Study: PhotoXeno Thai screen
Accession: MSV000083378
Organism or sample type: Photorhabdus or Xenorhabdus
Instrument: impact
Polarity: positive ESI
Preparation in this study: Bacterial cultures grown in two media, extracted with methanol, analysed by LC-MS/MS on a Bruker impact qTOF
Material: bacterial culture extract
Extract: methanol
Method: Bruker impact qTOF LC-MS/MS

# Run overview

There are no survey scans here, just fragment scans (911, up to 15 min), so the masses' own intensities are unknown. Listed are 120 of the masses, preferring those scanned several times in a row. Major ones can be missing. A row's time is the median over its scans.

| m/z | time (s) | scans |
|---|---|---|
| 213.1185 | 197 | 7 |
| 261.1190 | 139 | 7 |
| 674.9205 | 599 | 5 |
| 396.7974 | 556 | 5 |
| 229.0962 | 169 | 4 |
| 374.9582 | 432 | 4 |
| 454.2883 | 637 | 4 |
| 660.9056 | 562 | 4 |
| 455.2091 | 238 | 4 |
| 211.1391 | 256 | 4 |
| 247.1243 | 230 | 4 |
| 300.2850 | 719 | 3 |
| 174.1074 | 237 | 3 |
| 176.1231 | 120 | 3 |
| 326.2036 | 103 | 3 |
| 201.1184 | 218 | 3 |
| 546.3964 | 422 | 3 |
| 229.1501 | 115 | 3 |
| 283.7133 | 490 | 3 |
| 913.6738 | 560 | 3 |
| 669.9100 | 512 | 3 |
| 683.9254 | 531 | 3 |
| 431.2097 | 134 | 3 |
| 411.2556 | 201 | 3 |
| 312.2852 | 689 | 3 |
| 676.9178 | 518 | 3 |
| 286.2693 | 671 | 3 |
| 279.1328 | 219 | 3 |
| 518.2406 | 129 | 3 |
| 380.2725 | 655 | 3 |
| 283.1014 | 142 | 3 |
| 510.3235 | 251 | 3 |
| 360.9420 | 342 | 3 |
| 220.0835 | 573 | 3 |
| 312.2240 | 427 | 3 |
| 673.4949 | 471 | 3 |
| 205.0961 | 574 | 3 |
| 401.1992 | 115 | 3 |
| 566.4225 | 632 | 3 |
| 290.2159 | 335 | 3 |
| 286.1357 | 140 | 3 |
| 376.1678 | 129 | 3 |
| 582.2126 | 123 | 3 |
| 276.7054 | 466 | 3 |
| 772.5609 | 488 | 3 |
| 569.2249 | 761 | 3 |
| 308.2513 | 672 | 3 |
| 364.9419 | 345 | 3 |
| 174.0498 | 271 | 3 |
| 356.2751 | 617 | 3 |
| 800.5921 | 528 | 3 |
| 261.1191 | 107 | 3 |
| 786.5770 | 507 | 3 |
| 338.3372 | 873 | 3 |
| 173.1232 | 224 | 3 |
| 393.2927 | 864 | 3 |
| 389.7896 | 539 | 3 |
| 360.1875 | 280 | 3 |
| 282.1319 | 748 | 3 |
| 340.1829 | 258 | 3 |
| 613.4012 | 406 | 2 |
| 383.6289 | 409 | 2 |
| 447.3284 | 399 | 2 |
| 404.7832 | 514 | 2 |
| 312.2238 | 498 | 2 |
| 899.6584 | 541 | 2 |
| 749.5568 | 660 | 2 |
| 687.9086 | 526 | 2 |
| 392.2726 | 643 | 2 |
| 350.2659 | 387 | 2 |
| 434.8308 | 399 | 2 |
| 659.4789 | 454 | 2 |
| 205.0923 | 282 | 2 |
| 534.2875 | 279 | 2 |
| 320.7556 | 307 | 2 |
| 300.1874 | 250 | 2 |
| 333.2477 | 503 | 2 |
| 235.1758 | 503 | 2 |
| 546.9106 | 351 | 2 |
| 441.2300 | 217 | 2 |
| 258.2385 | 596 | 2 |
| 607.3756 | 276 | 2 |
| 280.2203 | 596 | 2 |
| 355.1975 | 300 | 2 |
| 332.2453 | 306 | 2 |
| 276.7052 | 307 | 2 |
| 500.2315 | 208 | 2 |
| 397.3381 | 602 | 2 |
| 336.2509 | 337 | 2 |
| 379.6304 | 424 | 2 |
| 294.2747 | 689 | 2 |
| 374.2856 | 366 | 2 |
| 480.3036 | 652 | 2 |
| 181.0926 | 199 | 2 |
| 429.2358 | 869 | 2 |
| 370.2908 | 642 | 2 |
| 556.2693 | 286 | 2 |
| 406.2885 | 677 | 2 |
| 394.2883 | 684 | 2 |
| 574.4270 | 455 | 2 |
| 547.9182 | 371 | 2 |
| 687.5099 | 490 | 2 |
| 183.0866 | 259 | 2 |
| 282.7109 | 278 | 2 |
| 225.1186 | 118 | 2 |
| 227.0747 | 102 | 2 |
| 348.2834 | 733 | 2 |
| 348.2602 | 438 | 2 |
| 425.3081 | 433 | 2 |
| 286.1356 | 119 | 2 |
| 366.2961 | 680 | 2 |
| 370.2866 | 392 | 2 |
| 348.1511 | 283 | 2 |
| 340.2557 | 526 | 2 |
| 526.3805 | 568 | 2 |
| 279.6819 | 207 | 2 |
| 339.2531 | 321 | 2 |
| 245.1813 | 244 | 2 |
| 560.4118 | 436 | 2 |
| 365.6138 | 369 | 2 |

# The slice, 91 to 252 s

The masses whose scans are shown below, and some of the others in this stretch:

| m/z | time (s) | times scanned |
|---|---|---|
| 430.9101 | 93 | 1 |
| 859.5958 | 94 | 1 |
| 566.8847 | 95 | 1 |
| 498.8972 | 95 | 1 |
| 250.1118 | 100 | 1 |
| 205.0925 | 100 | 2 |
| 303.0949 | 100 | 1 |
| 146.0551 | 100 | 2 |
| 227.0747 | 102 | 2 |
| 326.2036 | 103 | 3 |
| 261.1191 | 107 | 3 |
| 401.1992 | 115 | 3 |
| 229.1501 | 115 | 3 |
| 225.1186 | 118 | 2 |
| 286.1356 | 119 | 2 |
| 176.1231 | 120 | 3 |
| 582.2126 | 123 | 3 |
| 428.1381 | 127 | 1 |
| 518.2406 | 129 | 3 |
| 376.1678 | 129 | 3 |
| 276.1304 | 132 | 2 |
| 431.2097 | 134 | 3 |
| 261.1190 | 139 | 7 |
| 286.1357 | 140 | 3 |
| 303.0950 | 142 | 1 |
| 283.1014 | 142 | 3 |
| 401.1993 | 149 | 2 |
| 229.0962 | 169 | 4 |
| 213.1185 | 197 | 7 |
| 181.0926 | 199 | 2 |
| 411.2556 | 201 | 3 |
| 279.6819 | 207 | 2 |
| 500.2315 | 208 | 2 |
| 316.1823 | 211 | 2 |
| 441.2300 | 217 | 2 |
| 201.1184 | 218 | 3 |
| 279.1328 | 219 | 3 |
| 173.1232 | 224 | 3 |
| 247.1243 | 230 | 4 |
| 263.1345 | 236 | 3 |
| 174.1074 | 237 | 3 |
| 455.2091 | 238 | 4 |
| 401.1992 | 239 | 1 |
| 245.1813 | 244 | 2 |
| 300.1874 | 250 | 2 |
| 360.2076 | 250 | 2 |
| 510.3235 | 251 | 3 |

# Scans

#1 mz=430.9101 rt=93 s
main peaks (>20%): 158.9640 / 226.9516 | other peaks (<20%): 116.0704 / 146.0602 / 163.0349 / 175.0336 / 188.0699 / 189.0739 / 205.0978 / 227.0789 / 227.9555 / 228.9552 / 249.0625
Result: Likely salt cluster ion.

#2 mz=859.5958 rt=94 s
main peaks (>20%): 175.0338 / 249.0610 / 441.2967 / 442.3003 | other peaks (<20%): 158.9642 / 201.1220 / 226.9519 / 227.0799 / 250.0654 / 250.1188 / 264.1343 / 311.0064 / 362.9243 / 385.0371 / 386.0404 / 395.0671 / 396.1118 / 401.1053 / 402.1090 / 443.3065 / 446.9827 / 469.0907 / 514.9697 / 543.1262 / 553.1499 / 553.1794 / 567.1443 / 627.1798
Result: Tentative composition C52H84NaO8+. This scan alone may not settle the call.
Chance of each structure for C26H42O4 [2M+Na]+:
  Diisononyl phthalate, CC(C)CCCCCCOC(=O)c1ccccc1C(=O)OCCCCCCC(C)C (0.29)
  Dinonyl phthalate, CCCCCCCCCOC(=O)c1ccccc1C(=O)OCCCCCCCCC (0.05)
  bis(2-ethylheptyl) benzene-1,2-dicarboxylate, CCCCCC(CC)COC(=O)c1ccccc1C(=O)OCC(CC)CCCCC (0.04)
  bis(2,6-dimethylheptyl) benzene-1,2-dicarboxylate, CC(C)CCCC(C)COC(=O)c1ccccc1C(=O)OCC(C)CCCC(C)C (0.04)
  Di(2,6-dimethyl-4-heptyl) phthalate, CC(C)CC(CC(C)C)OC(=O)c1ccccc1C(=O)OC(CC(C)C)CC(C)C (0.03)
  not listed (0.55)

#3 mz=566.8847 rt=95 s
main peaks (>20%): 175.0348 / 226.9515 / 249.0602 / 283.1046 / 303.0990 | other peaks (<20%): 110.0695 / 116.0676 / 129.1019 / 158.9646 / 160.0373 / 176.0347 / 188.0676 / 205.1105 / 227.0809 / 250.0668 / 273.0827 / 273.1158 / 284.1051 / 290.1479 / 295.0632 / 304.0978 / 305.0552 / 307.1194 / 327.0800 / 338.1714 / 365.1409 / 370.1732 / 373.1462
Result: Likely salt cluster ion. This scan alone may not settle the call.

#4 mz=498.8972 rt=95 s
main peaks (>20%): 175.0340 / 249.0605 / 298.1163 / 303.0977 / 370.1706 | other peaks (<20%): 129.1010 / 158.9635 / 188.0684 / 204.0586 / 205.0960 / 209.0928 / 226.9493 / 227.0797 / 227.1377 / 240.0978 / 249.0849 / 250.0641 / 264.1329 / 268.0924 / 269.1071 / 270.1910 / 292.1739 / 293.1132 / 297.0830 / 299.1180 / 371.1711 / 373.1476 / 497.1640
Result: Likely salt cluster ion. This scan alone may not settle the call.

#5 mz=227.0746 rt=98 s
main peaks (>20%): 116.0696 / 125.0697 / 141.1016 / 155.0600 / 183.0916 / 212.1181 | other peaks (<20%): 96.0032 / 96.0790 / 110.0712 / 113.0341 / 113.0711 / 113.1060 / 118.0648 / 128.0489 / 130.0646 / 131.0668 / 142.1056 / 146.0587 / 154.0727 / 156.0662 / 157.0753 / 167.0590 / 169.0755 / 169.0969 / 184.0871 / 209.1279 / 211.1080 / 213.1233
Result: Small ions: 116.0696 C5H10NO2+.

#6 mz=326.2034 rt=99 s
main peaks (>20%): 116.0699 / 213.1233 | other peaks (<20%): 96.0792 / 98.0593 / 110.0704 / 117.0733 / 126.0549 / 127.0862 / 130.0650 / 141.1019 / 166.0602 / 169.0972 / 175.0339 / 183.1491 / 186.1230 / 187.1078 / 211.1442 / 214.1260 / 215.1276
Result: Fragment formulas: 213.1233 C10H17N2O3+, 183.1491 C10H19N2O+, 116.0699 C5H10NO2+. Tentatively Ile-Pro-Pro, CCC(C)C(N)C(=O)N1CCCC1C(=O)N1CCCC1C(=O)O or a related isomer (C16H27N3O4, [M+H]+). Likely class: Polypeptides.
Chance of each structure for C16H27N3O4 [M+H]+:
  Ile-Pro-Pro, CCC(C)C(N)C(=O)N1CCCC1C(=O)N1CCCC1C(=O)O (0.38)
  Leu-Pro-Pro, CC(C)CC(N)C(=O)N1CCCC1C(=O)N1CCCC1C(=O)O (0.30)
  not listed (0.32)

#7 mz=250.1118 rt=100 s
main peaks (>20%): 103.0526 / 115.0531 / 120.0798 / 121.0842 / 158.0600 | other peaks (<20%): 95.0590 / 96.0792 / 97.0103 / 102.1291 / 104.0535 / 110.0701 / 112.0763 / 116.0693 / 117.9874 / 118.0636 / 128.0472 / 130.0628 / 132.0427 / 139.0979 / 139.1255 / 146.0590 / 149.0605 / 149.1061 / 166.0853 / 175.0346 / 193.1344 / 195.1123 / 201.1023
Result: Small ions: 116.0693 C5H10NO2+.

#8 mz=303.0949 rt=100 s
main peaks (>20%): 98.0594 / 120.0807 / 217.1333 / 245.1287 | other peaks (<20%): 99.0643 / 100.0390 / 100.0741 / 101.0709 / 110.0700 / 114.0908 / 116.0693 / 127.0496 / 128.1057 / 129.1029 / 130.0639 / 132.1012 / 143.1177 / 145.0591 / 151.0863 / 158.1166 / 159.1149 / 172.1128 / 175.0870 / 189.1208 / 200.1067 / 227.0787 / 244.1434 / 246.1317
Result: Small ions: 116.0693 C5H10NO2+, 101.0709 C4H9N2O+.

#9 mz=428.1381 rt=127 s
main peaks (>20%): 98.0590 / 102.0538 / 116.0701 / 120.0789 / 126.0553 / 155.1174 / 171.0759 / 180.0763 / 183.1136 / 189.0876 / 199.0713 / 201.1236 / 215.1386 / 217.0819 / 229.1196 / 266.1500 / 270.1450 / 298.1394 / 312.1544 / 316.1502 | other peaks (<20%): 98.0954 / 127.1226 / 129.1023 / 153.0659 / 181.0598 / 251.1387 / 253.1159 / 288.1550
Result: Ranked ion formulas (unconfirmed): C16H22N5O9+, score 0.21. Small ions: 127.1226 C7H15N2+, 116.0701 C5H10NO2+, 102.0538 C4H8NO2+, 98.0954 C6H12N+.

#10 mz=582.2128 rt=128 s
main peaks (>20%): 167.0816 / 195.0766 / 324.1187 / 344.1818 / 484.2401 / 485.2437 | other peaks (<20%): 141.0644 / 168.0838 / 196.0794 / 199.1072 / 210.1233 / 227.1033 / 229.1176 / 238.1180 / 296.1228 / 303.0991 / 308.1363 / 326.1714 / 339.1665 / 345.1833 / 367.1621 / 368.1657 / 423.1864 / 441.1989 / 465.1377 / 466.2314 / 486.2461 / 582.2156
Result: C21H37N5O12P+; most likely C21H36N5O12P as [M+H]+. No structure assigned.

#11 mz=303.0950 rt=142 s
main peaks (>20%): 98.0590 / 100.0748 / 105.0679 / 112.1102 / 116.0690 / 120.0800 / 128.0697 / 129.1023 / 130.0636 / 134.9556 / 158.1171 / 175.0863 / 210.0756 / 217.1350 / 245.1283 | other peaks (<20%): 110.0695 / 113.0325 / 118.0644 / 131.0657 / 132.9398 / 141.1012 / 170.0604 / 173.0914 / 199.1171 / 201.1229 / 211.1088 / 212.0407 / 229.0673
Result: Small ions: 116.0690 C5H10NO2+, 113.0325 C4H5N2O2+, 112.1102 C7H14N+.

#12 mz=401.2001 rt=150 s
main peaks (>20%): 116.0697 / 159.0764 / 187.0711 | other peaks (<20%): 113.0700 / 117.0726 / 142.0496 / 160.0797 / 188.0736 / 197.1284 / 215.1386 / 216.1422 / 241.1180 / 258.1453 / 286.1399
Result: Peaks explained: 187.0711 C7H11N2O4+, 159.0764 C6H11N2O3+, 116.0697 C5H10NO2+. C17H29N4O7+; most likely C17H28N4O7 as [M+H]+. No structure assigned. Likely class: Carboxylic acids and derivatives.

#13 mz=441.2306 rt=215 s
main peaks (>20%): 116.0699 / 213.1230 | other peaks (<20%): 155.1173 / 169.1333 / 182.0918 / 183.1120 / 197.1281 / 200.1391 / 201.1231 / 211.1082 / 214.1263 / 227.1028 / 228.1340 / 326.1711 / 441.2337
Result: Fragment formulas: 213.1230 C10H17N2O3+, 169.1333 C9H17N2O+, 116.0699 C5H10NO2+. C20H33N4O7+; most likely C20H32N4O7 as [M+H]+. No structure assigned.

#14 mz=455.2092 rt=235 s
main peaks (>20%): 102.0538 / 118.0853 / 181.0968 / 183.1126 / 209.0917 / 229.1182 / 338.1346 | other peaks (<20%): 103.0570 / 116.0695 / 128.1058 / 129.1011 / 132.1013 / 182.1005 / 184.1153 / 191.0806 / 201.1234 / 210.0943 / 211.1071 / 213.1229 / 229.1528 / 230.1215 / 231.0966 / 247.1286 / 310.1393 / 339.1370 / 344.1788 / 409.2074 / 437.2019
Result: Assigned product ions: 338.1346 C15H20N3O6+, 209.0917 C10H13N2O3+, 183.1126 C9H15N2O2+, 181.0968 C9H13N2O2+, 118.0853 C5H12NO2+, 102.0538 C4H8NO2+. The ion is C20H31N4O8+.

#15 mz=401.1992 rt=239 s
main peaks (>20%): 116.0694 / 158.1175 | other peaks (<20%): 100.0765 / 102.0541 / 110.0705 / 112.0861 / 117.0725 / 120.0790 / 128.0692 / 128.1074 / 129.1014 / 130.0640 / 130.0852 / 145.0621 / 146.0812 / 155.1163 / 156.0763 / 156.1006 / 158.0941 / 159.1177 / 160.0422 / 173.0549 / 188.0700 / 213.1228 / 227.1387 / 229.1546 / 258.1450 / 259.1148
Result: Assigned ions: 173.0549 C6H9N2O4+, 158.1175 C8H16NO2+, 116.0694 C5H10NO2+. C17H29N4O7+; most likely C17H28N4O7 as [M+H]+. No structure assigned.

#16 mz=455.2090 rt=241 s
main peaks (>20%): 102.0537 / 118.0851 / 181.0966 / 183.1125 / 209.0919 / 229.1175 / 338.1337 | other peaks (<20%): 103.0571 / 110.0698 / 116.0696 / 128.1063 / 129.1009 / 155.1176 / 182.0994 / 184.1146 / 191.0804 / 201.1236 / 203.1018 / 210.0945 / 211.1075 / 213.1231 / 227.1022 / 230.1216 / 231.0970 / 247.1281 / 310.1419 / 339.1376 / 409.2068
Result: Assigned ions: 229.1175 C10H17N2O4+, 209.0919 C10H13N2O3+, 183.1125 C9H15N2O2+, 181.0966 C9H13N2O2+, 118.0851 C5H12NO2+, 102.0537 C4H8NO2+. The ion is C20H31N4O8+.

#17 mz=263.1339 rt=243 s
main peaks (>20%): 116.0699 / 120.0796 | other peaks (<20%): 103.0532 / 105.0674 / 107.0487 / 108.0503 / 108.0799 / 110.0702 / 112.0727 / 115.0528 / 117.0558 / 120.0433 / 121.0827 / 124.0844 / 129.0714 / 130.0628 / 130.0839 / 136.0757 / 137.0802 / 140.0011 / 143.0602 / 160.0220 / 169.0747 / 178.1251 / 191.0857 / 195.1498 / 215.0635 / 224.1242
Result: Ranked ion formulas (unconfirmed): C9H19N4O5+, score 0.20. Small ions: 116.0699 C5H10NO2+.

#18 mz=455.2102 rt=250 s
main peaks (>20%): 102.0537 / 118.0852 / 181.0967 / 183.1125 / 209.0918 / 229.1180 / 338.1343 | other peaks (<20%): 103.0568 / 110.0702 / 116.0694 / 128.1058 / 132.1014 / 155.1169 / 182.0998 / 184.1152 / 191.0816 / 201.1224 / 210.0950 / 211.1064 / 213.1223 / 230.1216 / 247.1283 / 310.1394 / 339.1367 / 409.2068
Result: Assigned product ions: 229.1180 C10H17N2O4+, 209.0918 C10H13N2O3+, 183.1125 C9H15N2O2+, 181.0967 C9H13N2O2+, 118.0852 C5H12NO2+, 102.0537 C4H8NO2+. The ion is C20H31N4O8+.

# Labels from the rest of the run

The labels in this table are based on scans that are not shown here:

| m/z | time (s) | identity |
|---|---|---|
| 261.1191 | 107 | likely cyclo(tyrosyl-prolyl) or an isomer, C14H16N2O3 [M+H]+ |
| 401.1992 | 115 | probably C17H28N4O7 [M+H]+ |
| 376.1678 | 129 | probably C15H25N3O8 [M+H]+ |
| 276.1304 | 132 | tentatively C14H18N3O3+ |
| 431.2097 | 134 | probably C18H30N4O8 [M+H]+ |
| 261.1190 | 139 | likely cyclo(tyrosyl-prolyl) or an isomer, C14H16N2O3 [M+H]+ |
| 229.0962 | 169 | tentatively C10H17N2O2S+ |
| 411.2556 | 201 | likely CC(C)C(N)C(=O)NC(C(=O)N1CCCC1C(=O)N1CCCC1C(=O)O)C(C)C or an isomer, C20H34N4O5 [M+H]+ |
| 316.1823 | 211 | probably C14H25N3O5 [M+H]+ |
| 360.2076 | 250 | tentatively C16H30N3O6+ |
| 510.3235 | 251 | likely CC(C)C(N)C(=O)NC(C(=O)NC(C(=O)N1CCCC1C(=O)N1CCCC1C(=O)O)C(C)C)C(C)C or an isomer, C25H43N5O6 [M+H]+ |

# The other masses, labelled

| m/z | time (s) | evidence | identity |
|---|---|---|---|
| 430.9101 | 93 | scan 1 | probably a salt cluster ion |
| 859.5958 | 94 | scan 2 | tentatively C52H84NaO8+ |
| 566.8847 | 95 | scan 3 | probably a salt cluster ion |
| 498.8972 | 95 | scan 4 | probably a salt cluster ion |
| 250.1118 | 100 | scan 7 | unknown |
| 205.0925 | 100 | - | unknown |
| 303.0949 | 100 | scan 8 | unknown |
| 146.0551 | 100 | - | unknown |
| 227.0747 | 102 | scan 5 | unknown |
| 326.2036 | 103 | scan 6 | tentatively Ile-Pro-Pro or an isomer, C16H27N3O4 [M+H]+ |
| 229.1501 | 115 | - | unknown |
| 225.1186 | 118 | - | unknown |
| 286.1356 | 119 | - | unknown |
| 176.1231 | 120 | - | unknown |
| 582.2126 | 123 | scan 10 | probably C21H36N5O12P [M+H]+ |
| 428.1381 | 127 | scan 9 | unknown |
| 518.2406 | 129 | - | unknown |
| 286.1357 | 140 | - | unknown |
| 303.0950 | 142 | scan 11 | unknown |
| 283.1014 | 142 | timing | probably [M+Na]+ of the molecule that gives 261.1190 (likely cyclo(tyrosyl-prolyl) or an isomer) |
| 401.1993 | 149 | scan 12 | probably C17H28N4O7 [M+H]+ |
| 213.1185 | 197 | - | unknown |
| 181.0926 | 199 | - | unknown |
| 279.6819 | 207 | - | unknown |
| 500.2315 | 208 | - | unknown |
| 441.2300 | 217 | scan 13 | probably C20H32N4O7 [M+H]+ |
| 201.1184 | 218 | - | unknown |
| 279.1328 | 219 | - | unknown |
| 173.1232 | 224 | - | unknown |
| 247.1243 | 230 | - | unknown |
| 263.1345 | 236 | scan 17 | unknown |
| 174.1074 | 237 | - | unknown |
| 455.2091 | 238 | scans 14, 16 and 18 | C20H31N4O8+ |
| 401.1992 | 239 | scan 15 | probably C17H28N4O7 [M+H]+ |
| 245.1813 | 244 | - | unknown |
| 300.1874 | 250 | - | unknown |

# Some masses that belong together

- At 139 s, 2 masses probably come from one molecule, likely cyclo(tyrosyl-prolyl) or an isomer (C14H16N2O3): 261.1190 [M+H]+ and 283.1014 [M+Na]+.